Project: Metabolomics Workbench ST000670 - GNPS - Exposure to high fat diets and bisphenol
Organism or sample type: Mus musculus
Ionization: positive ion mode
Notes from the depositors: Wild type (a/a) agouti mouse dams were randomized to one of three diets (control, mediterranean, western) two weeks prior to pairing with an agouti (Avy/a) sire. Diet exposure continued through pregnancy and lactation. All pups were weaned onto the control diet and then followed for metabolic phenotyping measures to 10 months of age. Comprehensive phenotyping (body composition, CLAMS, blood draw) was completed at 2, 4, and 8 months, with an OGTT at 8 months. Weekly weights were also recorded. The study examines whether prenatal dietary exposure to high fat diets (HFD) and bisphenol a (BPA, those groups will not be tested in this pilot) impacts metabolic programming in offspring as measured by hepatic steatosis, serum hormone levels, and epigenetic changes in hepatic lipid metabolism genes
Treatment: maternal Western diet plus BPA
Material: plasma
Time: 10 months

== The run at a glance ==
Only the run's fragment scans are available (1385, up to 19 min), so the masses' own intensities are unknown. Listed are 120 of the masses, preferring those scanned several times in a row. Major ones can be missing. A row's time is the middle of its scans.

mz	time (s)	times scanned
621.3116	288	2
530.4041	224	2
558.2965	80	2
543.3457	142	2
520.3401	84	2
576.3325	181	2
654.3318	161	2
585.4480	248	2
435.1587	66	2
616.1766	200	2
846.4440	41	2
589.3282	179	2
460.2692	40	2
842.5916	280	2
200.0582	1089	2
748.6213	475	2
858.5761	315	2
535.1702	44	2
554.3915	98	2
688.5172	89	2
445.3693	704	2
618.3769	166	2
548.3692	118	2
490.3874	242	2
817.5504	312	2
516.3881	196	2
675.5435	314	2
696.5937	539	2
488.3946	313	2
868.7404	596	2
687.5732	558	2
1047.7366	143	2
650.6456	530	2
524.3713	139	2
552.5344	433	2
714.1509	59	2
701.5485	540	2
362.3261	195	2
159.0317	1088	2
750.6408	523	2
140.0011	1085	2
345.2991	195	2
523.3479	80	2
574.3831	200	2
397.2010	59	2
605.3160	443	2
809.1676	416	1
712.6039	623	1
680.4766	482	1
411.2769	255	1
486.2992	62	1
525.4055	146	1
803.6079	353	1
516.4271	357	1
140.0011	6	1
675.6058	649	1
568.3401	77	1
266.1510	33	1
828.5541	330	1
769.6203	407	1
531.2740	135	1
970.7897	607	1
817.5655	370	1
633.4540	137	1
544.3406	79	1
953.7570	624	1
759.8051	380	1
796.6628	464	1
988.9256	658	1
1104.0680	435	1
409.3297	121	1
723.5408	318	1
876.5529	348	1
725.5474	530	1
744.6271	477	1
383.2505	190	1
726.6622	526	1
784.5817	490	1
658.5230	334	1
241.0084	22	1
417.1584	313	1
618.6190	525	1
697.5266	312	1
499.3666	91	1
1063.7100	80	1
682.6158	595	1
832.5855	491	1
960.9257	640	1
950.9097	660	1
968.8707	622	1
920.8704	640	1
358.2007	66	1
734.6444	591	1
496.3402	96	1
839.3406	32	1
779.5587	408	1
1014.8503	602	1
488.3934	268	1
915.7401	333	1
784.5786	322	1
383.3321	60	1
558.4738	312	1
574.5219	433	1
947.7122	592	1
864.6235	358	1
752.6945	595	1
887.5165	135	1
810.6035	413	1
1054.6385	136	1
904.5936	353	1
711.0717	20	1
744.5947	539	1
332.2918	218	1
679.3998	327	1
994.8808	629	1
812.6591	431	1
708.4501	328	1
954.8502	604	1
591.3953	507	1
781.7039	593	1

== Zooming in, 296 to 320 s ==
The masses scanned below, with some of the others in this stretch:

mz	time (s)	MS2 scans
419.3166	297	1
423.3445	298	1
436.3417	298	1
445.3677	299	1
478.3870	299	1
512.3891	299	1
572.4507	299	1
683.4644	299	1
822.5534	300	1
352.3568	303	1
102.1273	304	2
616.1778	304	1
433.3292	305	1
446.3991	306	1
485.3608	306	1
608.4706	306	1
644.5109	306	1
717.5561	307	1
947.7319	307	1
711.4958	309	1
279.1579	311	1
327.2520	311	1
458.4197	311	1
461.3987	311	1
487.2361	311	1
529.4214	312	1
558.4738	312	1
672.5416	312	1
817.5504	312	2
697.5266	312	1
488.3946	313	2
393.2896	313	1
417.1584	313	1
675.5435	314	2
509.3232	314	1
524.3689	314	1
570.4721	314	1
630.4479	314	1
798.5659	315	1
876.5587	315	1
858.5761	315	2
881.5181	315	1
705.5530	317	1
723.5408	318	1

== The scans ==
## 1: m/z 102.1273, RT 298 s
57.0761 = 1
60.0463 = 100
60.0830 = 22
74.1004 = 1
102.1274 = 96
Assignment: Tentative composition C6H16N+.

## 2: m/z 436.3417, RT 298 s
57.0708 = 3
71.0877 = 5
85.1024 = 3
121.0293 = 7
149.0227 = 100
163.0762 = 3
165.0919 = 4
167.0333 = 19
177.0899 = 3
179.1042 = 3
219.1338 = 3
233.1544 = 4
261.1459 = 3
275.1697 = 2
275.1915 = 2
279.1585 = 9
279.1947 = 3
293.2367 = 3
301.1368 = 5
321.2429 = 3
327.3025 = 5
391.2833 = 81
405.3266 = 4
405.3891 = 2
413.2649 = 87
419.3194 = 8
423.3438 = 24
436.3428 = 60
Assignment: Ion C26H46NO4+, likely [M+NH4]+ of C26H42O4; structure open. A better scan would help confirm this. Estimated probability 0.88.
Annotated peaks: m/z 436.3428 precursor; m/z 391.2833 C24H39O4+ loss of C2H7N; m/z 327.3025 C24H39+; m/z 279.1585 C16H23O4+; m/z 167.0333 C8H7O4+; m/z 165.0919 C10H13O2+; m/z 149.0227 C8H5O3+; m/z 121.0293 C7H5O2+

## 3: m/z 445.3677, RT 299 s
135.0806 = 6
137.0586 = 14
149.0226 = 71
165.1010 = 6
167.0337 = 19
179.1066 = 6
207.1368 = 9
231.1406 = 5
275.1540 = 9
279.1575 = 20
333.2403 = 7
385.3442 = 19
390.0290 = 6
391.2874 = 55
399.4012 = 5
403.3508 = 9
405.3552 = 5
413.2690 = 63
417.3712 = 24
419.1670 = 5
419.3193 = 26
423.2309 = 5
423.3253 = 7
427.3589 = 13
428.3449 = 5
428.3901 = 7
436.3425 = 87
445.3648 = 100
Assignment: Composition C29H49O3+; not identified further. A better scan would help confirm this. Much of the strong signal is not assigned to this ion.

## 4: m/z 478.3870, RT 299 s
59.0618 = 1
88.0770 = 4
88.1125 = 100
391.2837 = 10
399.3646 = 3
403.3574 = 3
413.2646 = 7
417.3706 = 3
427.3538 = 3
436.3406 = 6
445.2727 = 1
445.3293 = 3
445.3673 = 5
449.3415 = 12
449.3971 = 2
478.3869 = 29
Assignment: Tentative composition C29H52NO4+. Estimated probability 0.50.
Annotated peaks: m/z 478.3869 precursor; m/z 436.3406 C26H46NO4+ loss of C3H6; m/z 391.2837 C24H39O4+ loss of C5H13N; m/z 88.1125 C5H14N+

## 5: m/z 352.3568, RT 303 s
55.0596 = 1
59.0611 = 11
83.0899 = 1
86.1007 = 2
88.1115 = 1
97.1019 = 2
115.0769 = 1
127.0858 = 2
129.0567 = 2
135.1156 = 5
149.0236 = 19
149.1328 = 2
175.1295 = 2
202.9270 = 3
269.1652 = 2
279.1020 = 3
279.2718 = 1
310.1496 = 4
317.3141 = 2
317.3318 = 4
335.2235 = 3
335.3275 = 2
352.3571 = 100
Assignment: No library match. No formula scored well. Fragments with one fitting formula: 149.1328 C11H17+, 97.1019 C7H13+, 88.1115 C5H14N+, 59.0611 C2H7N2+.

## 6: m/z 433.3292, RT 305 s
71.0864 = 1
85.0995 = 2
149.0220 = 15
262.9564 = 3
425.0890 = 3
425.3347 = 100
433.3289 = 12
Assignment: Composition C27H45O4+; not identified further. A better scan would help confirm this. Much of the strong signal is not assigned to this ion.

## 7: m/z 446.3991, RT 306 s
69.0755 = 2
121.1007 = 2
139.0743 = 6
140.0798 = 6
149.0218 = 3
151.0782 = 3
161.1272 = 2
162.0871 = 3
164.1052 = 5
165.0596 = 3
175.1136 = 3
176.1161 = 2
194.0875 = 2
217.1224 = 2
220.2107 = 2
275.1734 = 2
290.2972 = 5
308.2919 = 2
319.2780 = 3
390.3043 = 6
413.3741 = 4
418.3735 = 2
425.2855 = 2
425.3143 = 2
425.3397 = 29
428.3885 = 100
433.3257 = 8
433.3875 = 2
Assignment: Composition C29H52NO2+; not identified further. A better scan would help confirm this. Estimated probability 0.91.
Annotated peaks: m/z 428.3885 C29H50NO+ loss of H2O; m/z 139.0743 C8H11O2+

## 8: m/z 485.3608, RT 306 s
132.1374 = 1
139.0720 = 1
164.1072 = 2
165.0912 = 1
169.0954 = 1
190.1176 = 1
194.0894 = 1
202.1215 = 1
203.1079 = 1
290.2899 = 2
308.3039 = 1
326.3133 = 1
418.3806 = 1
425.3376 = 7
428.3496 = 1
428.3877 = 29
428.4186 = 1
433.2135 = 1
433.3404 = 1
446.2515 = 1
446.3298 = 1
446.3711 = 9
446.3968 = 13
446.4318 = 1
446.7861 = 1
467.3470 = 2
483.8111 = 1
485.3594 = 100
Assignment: Composition C29H50NaO4+; not identified further. This ion alone may not settle the call.

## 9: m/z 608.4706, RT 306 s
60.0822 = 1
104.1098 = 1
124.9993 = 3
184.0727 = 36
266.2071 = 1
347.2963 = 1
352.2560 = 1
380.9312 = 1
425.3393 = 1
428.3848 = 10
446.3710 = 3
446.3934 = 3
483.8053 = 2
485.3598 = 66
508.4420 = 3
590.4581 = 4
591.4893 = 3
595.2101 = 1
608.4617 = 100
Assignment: Probably PC O-24:0, C32H66NO7P, as [M+H]+. Estimated probability 0.79.
Annotated peaks: m/z 608.4617 precursor; m/z 590.4581 C32H65NO6P+ loss of H2O; m/z 485.3598 C24H54O7P+; m/z 184.0727 C5H15NO4P+; m/z 124.9993 C2H6O4P+

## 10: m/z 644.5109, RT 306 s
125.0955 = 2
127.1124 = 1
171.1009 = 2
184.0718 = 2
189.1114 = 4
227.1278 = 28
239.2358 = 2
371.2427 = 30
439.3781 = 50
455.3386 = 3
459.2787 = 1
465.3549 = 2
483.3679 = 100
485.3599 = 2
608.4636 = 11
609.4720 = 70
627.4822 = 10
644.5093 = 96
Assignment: Tentative composition C36H70NO8+.
Annotated peaks: m/z 644.5093 precursor; m/z 627.4822 C36H67O8+ loss of NH3; m/z 609.4720 C36H65O7+ loss of H2O + NH3; m/z 483.3679 C28H51O6+; m/z 439.3781 C27H51O4+; m/z 371.2427 C20H35O6+; m/z 227.1278 C12H19O4+

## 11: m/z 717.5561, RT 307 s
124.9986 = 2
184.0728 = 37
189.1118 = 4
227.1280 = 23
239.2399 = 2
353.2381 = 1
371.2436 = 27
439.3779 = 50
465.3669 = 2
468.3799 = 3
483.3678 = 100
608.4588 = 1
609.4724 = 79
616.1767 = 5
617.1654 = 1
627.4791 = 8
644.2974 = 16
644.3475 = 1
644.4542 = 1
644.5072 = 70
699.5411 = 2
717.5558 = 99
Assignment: Tentative composition C39H78N2O7P+. A better scan would help confirm this.

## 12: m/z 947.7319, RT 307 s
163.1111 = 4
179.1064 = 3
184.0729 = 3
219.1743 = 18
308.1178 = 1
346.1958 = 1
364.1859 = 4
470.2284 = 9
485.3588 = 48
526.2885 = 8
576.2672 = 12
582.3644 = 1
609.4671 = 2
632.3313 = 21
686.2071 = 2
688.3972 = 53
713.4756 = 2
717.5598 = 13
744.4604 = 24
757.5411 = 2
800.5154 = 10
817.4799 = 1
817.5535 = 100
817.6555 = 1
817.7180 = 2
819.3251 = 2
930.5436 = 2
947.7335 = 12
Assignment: Tentative composition C58H100NaO8+. This ion alone may not settle the call. Much of the strong signal is not assigned to this ion.

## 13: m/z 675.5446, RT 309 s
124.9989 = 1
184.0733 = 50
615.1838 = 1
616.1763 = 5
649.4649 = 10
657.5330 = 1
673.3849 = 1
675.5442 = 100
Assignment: Fragments are those of a sphingomyelin. Mass fits SM 32:1;O2, C37H75N2O6P, as [M+H]+. Only the total of carbons and double bonds is known.
Annotated peaks: m/z 675.5442 precursor; m/z 184.0733 C5H15NO4P+

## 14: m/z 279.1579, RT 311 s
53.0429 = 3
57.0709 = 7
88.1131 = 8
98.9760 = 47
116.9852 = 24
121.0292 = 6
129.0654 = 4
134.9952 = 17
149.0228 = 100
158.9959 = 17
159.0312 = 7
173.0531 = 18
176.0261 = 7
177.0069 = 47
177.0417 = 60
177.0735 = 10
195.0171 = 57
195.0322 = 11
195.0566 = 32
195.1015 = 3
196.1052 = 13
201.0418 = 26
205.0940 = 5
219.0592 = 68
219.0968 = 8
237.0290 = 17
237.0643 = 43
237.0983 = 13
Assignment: Composition C16H23O4+; not identified further. Possibly formed in the source. Much of the strong signal is not assigned to this ion.

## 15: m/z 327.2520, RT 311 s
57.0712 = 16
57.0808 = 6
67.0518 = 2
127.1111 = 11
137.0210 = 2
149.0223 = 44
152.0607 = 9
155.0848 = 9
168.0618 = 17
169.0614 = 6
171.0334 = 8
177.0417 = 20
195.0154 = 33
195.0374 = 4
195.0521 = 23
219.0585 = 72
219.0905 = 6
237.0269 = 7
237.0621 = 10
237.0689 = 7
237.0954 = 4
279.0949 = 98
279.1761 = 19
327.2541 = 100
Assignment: Composition C19H35O4+; not identified further. Possibly formed in the source. Much of the strong signal is not assigned to this ion.

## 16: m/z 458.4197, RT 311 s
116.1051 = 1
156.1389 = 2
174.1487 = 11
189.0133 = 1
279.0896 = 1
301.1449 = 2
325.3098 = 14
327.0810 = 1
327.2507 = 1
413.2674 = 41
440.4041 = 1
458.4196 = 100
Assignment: Tentative composition C27H56NO4+.

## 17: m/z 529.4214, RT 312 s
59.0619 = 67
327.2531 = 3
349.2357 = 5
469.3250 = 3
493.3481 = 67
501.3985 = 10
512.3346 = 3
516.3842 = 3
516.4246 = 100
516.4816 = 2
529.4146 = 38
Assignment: Composition C29H57N2O6+; not identified further. This ion alone may not settle the call. Much of the strong signal is not assigned to this ion.

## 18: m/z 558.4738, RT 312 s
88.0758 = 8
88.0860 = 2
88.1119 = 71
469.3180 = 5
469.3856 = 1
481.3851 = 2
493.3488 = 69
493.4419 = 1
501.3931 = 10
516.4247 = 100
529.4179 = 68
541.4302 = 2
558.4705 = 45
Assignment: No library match. No formula scored well. Neutral losses: C3H6 to 516.4247. Fragments with one fitting formula: 88.1119 C5H14N+, 88.0758 C4H10NO+.

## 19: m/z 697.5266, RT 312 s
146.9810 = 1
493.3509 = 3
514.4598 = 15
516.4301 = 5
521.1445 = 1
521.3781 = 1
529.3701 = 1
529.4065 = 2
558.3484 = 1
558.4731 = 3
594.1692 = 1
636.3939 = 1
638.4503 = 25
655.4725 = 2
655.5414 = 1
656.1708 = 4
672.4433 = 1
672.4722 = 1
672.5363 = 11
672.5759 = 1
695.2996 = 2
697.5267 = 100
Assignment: Elutes with scan 13, and together they fit one molecule, C37H75N2O6P, as [M+H]+ there and [M+Na]+ here. Probably SM 32:1;O2, C37H75N2O6P, as [M+Na]+. Estimated probability 0.73.
Annotated peaks: m/z 697.5267 precursor; m/z 638.4503 C34H66NNaO6P+ loss of C3H9N; m/z 529.4065 C27H59N2NaO4P+; m/z 529.3701 C26H55N2NaO5P+

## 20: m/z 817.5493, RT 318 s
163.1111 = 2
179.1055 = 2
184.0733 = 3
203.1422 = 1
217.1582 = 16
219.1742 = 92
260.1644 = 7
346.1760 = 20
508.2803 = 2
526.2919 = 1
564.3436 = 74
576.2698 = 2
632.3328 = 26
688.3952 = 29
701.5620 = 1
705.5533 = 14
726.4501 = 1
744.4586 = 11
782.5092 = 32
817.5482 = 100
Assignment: Ion C48H73N4O7+, likely [M+NH4]+ of C48H69N3O7; structure open. Estimated probability 0.74.
Chance of each structure for C48H69N3O7 [M+NH4]+: CC(C)(C)c1cc(Cn2c(=O)n(Cc3cc(C(C)(C)C)c(O)c(C(C)(C)C)c3)c(=O)n(C(O)c3cc(C(C)(C)C)c(O)c(C(C)(C)C)c3)c2=O)cc(C(C)(C)C)c1O (in silico) 0.12; CC(C)(C)c1cc(Cn2c(=O)n(Cc3cc(C(C)(C)C)c(O)c(C(C)(C)C)c3)c(=O)n(Cc3cc(C(C)(C)C)c(O)c(C(C)(C)CO)c3)c2=O)cc(C(C)(C)C)c1O (in silico) 0.04; not listed 0.84
Annotated peaks: m/z 817.5482 precursor; m/z 782.5092 C48H68N3O6+ loss of H2O + NH3; m/z 744.4586 C44H62N3O7+ loss of C4H11N; m/z 705.5533 C45H73N2O4+; m/z 688.3952 C40H54N3O7+; m/z 632.3328 C36H46N3O7+; m/z 564.3436 C33H46N3O5+; m/z 346.1760 C18H24N3O4+; m/z 260.1644 C16H22NO2+; m/z 219.1742 C15H23O+; m/z 217.1582 C15H21O+

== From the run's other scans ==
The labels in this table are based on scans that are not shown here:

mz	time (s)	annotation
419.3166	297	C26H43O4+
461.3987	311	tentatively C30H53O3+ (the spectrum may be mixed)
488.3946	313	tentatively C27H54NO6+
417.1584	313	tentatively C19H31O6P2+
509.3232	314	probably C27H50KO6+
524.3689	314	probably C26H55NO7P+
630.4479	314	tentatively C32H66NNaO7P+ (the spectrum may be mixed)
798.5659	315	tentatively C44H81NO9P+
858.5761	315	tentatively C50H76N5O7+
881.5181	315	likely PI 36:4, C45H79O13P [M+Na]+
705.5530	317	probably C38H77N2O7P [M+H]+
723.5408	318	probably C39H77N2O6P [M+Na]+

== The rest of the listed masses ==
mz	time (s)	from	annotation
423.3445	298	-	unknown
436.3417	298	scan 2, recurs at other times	probably C26H42O4 [M+NH4]+ (perhaps background, or a peak's tail)
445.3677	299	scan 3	probably C29H49O3+ (the spectrum may be mixed)
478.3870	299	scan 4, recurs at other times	tentatively C29H52NO4+ (perhaps background, or a peak's tail)
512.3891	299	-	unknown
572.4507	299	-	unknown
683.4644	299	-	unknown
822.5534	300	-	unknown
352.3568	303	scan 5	unknown
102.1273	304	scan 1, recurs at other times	tentatively C6H16N+ (perhaps background, or a peak's tail)
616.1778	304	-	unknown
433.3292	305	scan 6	probably C27H45O4+ (the spectrum may be mixed)
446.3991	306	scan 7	probably C29H52NO2+
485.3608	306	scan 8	probably C29H50NaO4+
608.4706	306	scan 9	likely PC O-24:0, C32H66NO7P [M+H]+
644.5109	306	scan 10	tentatively C36H70NO8+
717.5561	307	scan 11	tentatively C39H78N2O7P+
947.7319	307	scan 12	tentatively C58H100NaO8+ (the spectrum may be mixed)
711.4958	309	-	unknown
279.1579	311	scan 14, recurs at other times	probably C16H23O4+ (the spectrum may be mixed) (perhaps background, or a peak's tail)
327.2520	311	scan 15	probably C19H35O4+ (the spectrum may be mixed)
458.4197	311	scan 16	tentatively C27H56NO4+
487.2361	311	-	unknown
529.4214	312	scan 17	probably C29H57N2O6+ (the spectrum may be mixed)
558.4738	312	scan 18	unknown
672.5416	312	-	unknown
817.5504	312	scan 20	probably C48H69N3O7 [M+NH4]+
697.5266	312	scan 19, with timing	probably [M+Na]+ of the molecule that gives 675.5435 (SM 32:1;O2)
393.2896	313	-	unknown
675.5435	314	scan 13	SM 32:1;O2, C37H75N2O6P [M+H]+
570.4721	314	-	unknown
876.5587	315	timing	probably [M+NH4]+ of the molecule that gives 881.5181 (likely PI 36:4)

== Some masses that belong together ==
- At 314 s, 2 masses probably come from one molecule, SM 32:1;O2 (C37H75N2O6P): 675.5435 [M+H]+ and 697.5266 [M+Na]+.
- At 315 s, 2 masses probably come from one molecule, likely PI 36:4 (C45H79O13P): 881.5181 [M+Na]+ and 876.5587 [M+NH4]+.